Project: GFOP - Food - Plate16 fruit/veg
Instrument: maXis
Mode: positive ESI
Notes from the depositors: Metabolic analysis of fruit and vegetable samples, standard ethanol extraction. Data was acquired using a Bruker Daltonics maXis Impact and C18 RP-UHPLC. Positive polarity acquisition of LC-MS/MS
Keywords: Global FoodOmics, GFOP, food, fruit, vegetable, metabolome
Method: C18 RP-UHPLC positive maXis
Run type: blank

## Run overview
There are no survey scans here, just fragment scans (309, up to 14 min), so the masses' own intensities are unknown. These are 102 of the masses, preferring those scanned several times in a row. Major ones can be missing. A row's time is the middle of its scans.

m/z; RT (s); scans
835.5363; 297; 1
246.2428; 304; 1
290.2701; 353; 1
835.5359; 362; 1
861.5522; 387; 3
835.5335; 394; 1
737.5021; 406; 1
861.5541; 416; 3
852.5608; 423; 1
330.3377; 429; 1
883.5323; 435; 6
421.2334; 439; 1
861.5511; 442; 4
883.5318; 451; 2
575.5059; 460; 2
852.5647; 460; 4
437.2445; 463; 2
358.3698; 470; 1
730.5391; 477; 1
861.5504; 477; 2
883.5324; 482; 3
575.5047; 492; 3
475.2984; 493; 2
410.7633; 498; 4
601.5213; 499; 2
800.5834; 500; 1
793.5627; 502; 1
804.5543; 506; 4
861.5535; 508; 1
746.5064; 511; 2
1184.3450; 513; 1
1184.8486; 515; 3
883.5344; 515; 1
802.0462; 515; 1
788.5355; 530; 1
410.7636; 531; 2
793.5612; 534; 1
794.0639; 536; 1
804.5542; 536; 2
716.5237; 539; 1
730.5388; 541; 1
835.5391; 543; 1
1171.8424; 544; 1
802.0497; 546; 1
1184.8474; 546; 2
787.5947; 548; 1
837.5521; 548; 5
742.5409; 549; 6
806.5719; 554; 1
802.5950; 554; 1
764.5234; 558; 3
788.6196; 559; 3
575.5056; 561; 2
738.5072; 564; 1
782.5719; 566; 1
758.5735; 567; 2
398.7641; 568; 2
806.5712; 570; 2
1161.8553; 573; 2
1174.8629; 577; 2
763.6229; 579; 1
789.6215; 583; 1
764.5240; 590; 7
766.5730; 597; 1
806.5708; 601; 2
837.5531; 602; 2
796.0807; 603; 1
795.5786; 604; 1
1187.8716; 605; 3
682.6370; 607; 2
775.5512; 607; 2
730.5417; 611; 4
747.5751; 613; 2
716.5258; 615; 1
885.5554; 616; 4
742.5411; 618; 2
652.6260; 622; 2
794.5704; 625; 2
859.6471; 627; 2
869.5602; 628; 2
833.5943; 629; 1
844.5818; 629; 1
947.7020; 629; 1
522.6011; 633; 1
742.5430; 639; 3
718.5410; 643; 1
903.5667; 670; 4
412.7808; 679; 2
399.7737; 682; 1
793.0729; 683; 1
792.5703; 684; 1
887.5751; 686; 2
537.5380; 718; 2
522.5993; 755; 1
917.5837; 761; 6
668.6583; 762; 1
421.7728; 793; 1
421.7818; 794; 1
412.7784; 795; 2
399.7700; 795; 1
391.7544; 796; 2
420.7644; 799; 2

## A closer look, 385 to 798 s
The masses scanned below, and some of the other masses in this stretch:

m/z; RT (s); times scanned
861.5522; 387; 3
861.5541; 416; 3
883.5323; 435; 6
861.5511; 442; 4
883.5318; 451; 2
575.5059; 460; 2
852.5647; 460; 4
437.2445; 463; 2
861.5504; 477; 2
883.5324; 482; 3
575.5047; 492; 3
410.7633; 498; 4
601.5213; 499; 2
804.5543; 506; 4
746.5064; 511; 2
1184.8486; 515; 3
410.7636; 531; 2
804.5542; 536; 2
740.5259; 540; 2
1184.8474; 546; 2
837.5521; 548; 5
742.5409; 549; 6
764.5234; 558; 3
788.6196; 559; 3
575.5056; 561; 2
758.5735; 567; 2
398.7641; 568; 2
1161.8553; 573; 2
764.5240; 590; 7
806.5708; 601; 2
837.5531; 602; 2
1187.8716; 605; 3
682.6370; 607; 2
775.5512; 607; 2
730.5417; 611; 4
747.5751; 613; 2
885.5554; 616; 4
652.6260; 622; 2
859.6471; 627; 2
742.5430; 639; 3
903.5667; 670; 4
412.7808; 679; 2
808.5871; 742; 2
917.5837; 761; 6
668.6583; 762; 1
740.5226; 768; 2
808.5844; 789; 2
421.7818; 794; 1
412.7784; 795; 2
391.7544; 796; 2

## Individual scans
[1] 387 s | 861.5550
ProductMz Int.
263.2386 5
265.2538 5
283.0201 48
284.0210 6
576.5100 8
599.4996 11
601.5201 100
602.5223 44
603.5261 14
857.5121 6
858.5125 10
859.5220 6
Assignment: C45H82O13P+; most likely C45H81O13P as [M+H]+. No structure assigned. Confidence 0.84.
Peaks: 265.2538 = C18H33O+; 283.0201 = C8H12O9P+; 599.4996 = C39H67O4+; 601.5201 = C39H69O4+

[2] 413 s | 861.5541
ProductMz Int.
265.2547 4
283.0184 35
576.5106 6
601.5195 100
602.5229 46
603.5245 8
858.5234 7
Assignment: C45H82O13P+; most likely C45H81O13P as [M+H]+. No structure assigned. Confidence 0.84.
Peaks: 601.5195 = C39H69O4+

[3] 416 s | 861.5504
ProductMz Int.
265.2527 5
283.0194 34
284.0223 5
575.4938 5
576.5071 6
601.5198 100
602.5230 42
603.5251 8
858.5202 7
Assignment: C45H82O13P+; most likely C45H81O13P as [M+H]+. No structure assigned. Confidence 0.84.
Peaks: 265.2527 = C18H33O+; 601.5198 = C39H69O4+

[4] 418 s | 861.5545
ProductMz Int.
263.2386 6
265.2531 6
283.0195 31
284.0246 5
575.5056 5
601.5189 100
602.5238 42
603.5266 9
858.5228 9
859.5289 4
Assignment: C45H82O13P+; most likely C45H81O13P as [M+H]+. No structure assigned. Confidence 0.84.
Peaks: 265.2531 = C18H33O+; 283.0195 = C8H12O9P+; 575.5056 = C37H67O4+; 601.5189 = C39H69O4+

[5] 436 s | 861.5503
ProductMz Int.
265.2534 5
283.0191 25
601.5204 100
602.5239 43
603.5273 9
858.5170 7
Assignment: C45H82O13P+; most likely C45H81O13P as [M+H]+. No structure assigned. Confidence 0.84.
Peaks: 265.2534 = C18H33O+; 601.5204 = C39H69O4+

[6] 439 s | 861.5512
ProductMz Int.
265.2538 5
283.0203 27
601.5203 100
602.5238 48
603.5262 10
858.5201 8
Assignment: C45H82O13P+; most likely C45H81O13P as [M+H]+. No structure assigned. Confidence 0.84.
Peaks: 265.2538 = C18H33O+; 283.0203 = C8H12O9P+; 601.5203 = C39H69O4+

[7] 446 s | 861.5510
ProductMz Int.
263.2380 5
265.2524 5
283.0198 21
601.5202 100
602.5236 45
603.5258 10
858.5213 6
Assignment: C45H82O13P+; most likely C45H81O13P as [M+H]+. No structure assigned. Confidence 0.84.
Peaks: 263.2380 = C18H31O+; 265.2524 = C18H33O+; 283.0198 = C8H12O9P+; 601.5202 = C39H69O4+

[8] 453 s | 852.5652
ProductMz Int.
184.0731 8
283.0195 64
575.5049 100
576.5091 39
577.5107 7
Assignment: Best ion formula, uncertain: C43H83NO13P+. Confidence 0.54.
Peaks: 283.0195 = C8H12O9P+; 575.5049 = C37H67O4+

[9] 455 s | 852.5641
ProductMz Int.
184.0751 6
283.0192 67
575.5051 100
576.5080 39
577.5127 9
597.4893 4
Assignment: Best ion formula, uncertain: C43H83NO13P+. Confidence 0.54.
Peaks: 575.5051 = C37H67O4+

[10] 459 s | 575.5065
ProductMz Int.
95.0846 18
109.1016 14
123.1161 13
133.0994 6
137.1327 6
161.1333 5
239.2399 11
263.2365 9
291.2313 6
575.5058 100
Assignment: Best ion formula, uncertain: C37H67O4+. Confidence 0.76.
Peaks: 95.0846 = C7H11+; 109.1016 = C8H13+; 123.1161 = C9H15+; 137.1327 = C10H17+; 161.1333 = C12H17+; 263.2365 = C18H31O+; 291.2313 = C19H31O2+; 575.5058 = precursor

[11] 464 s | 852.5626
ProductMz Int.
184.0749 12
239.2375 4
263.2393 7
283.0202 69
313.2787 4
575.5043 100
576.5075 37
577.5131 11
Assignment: Level 3: PI 34:2 | C43H79O13P | [M+NH4]+.
Peaks: 239.2375 = C16H31O+; 283.0202 = C8H12O9P+; 575.5043 = C37H67O4+

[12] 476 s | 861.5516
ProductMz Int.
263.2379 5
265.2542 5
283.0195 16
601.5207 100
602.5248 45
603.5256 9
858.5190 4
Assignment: C45H82O13P+; most likely C45H81O13P as [M+H]+. No structure assigned. Confidence 0.84.
Peaks: 263.2379 = C18H31O+; 283.0195 = C8H12O9P+; 601.5207 = C39H69O4+

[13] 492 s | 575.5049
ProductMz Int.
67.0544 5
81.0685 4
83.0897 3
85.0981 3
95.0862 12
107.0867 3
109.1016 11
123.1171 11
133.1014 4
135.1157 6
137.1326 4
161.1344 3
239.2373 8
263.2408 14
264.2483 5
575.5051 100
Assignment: Best ion formula, uncertain: C37H67O4+. Confidence 0.56.
Peaks: 67.0544 = C5H7+; 95.0862 = C7H11+; 109.1016 = C8H13+; 123.1171 = C9H15+; 133.1014 = C10H13+; 137.1326 = C10H17+; 239.2373 = C16H31O+; 575.5051 = precursor

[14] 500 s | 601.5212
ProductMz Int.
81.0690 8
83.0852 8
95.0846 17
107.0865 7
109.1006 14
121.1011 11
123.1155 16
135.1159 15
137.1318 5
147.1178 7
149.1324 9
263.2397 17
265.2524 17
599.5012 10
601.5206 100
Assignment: Best ion formula, uncertain: C39H69O4+. Confidence 0.74.
Peaks: 81.0690 = C6H9+; 83.0852 = C6H11+; 95.0846 = C7H11+; 109.1006 = C8H13+; 121.1011 = C9H13+; 135.1159 = C10H15+; 137.1318 = C10H17+; 149.1324 = C11H17+; 265.2524 = C18H33O+; 601.5206 = precursor

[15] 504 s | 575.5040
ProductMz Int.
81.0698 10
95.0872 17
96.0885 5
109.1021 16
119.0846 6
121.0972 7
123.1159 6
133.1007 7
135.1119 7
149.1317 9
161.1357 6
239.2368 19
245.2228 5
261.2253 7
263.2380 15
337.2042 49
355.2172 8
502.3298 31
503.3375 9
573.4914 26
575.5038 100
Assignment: By mass alone: 149.1317 C11H17+, 135.1119 C5H15N2O2+, 133.1007 C10H13+, 123.1159 C9H15+, 121.0972 C4H13N2O2+, 119.0846 C9H11+, 81.0698 C6H9+.

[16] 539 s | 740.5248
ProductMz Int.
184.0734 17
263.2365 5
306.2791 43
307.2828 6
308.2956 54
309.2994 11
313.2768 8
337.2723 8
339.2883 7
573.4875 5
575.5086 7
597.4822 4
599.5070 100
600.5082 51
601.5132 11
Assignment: Ion formula C41H75NO8P+; adduct and structure open. Confidence 1.00. Class: Glycerophospholipids.
Peaks: 263.2365 = C18H31O+; 306.2791 = C20H36NO+; 308.2956 = C20H38NO+; 337.2723 = C21H37O3+; 339.2883 = C21H39O3+; 573.4875 = C37H65O4+ (C4H10NO4P lost); 600.5082 = C35H71NO4P+ (C6H4O4 lost)

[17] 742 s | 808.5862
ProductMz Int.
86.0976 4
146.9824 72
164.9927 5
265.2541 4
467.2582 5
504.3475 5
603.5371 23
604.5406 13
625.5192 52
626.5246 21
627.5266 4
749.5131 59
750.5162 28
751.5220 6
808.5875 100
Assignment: C44H84NNaO8P+; most likely C44H84NO8P as [M+Na]+. No structure assigned. Confidence 0.71. Class: Glycerophospholipids.
Peaks: 146.9824 = C2H5NaO4P+; 164.9927 = C2H7NaO5P+; 808.5875 = precursor

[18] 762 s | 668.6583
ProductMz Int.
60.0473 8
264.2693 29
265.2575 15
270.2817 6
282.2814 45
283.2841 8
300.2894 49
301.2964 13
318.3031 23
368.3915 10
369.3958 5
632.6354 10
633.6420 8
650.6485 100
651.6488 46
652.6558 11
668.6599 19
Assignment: Losses from the precursor: H2O to 650.6485, 2 H2O to 632.6354.

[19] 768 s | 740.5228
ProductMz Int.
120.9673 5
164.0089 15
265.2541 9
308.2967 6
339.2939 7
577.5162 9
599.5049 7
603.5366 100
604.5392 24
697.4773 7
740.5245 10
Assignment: Best ion formula, uncertain: C41H75NO8P+. This spectrum alone may not be enough to confirm it. Confidence 0.67.
Peaks: 577.5162 = C37H69O4+ (C4H6NO4P lost); 599.5049 = C39H67O4+ (C2H8NO4P lost); 603.5366 = C39H71O4+ (C2H4NO4P lost); 697.4773 = C39H70O8P+ (C2H5N lost); 740.5245 = precursor

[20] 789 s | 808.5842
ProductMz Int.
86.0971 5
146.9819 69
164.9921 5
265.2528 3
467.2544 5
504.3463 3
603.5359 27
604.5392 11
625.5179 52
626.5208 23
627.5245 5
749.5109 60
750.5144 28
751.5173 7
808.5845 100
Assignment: C44H84NNaO8P+; most likely C44H84NO8P as [M+Na]+. No structure assigned. Confidence 0.71. Class: Glycerophospholipids.
Peaks: 86.0971 = C5H12N+; 146.9819 = C2H5NaO4P+; 164.9921 = C2H7NaO5P+; 265.2528 = C18H33O+; 467.2544 = C23H41NaO6P+; 504.3463 = C26H51NO6P+; 603.5359 = C39H71O4+; 749.5109 = C41H75NaO8P+ (C3H9N lost); 808.5845 = precursor

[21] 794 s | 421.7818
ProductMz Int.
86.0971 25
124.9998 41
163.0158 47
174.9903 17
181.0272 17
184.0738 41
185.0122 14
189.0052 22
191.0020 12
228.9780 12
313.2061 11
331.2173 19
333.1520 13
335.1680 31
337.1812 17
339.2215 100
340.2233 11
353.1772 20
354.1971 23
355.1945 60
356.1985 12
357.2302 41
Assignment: By mass alone: 86.0971 C5H12N+.

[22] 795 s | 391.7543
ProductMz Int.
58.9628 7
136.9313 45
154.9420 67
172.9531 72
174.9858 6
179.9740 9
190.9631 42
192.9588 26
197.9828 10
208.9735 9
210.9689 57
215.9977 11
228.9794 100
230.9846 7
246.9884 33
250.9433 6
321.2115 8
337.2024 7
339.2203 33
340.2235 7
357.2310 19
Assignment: Likely inorganic or metal-containing ion. Confidence 0.80.

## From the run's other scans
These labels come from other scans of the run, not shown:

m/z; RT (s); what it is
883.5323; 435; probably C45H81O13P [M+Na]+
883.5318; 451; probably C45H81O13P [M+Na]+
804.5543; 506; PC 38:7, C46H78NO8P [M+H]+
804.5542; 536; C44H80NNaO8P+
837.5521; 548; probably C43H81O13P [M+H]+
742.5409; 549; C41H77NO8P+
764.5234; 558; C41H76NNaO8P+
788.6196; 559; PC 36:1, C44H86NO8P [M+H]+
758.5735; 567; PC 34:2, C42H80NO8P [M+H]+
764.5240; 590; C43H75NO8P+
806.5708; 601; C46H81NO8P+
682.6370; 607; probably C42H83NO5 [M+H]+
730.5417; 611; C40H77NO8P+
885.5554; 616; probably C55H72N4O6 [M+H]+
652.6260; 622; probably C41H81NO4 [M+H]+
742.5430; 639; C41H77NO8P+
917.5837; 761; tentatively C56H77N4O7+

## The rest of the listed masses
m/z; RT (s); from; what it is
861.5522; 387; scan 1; probably C45H81O13P [M+H]+
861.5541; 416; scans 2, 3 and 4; probably C45H81O13P [M+H]+
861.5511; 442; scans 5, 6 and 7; probably C45H81O13P [M+H]+
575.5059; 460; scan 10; tentatively C37H67O4+
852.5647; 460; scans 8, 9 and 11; PI 34:2, C43H79O13P [M+NH4]+
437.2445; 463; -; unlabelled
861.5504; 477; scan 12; probably C45H81O13P [M+H]+
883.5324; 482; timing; probably [M+Na]+ of the molecule that gives 861.5504 (C45H81O13P)
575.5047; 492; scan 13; tentatively C37H67O4+
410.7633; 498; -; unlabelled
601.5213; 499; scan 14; tentatively C39H69O4+
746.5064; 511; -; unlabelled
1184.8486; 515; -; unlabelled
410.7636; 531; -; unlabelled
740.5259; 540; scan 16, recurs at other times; C41H75NO8P+ (perhaps background, or a peak's tail)
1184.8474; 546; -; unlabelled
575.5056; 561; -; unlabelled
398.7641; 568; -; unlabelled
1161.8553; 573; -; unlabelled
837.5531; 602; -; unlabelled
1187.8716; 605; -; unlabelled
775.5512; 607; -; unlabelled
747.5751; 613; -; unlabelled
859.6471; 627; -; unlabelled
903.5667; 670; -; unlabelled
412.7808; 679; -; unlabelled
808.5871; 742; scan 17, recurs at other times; probably C44H84NO8P [M+Na]+ (perhaps background, or a peak's tail)
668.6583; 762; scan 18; unlabelled
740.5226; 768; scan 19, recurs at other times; tentatively C41H75NO8P+ (perhaps background, or a peak's tail)
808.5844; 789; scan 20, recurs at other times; probably C44H84NO8P [M+Na]+ (perhaps background, or a peak's tail)
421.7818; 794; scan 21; unlabelled
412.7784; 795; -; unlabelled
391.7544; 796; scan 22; probably an inorganic or metal-containing ion

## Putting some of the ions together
- At 477 s, 2 masses probably come from one molecule, C45H81O13P: 861.5504 [M+H]+ and 883.5324 [M+Na]+.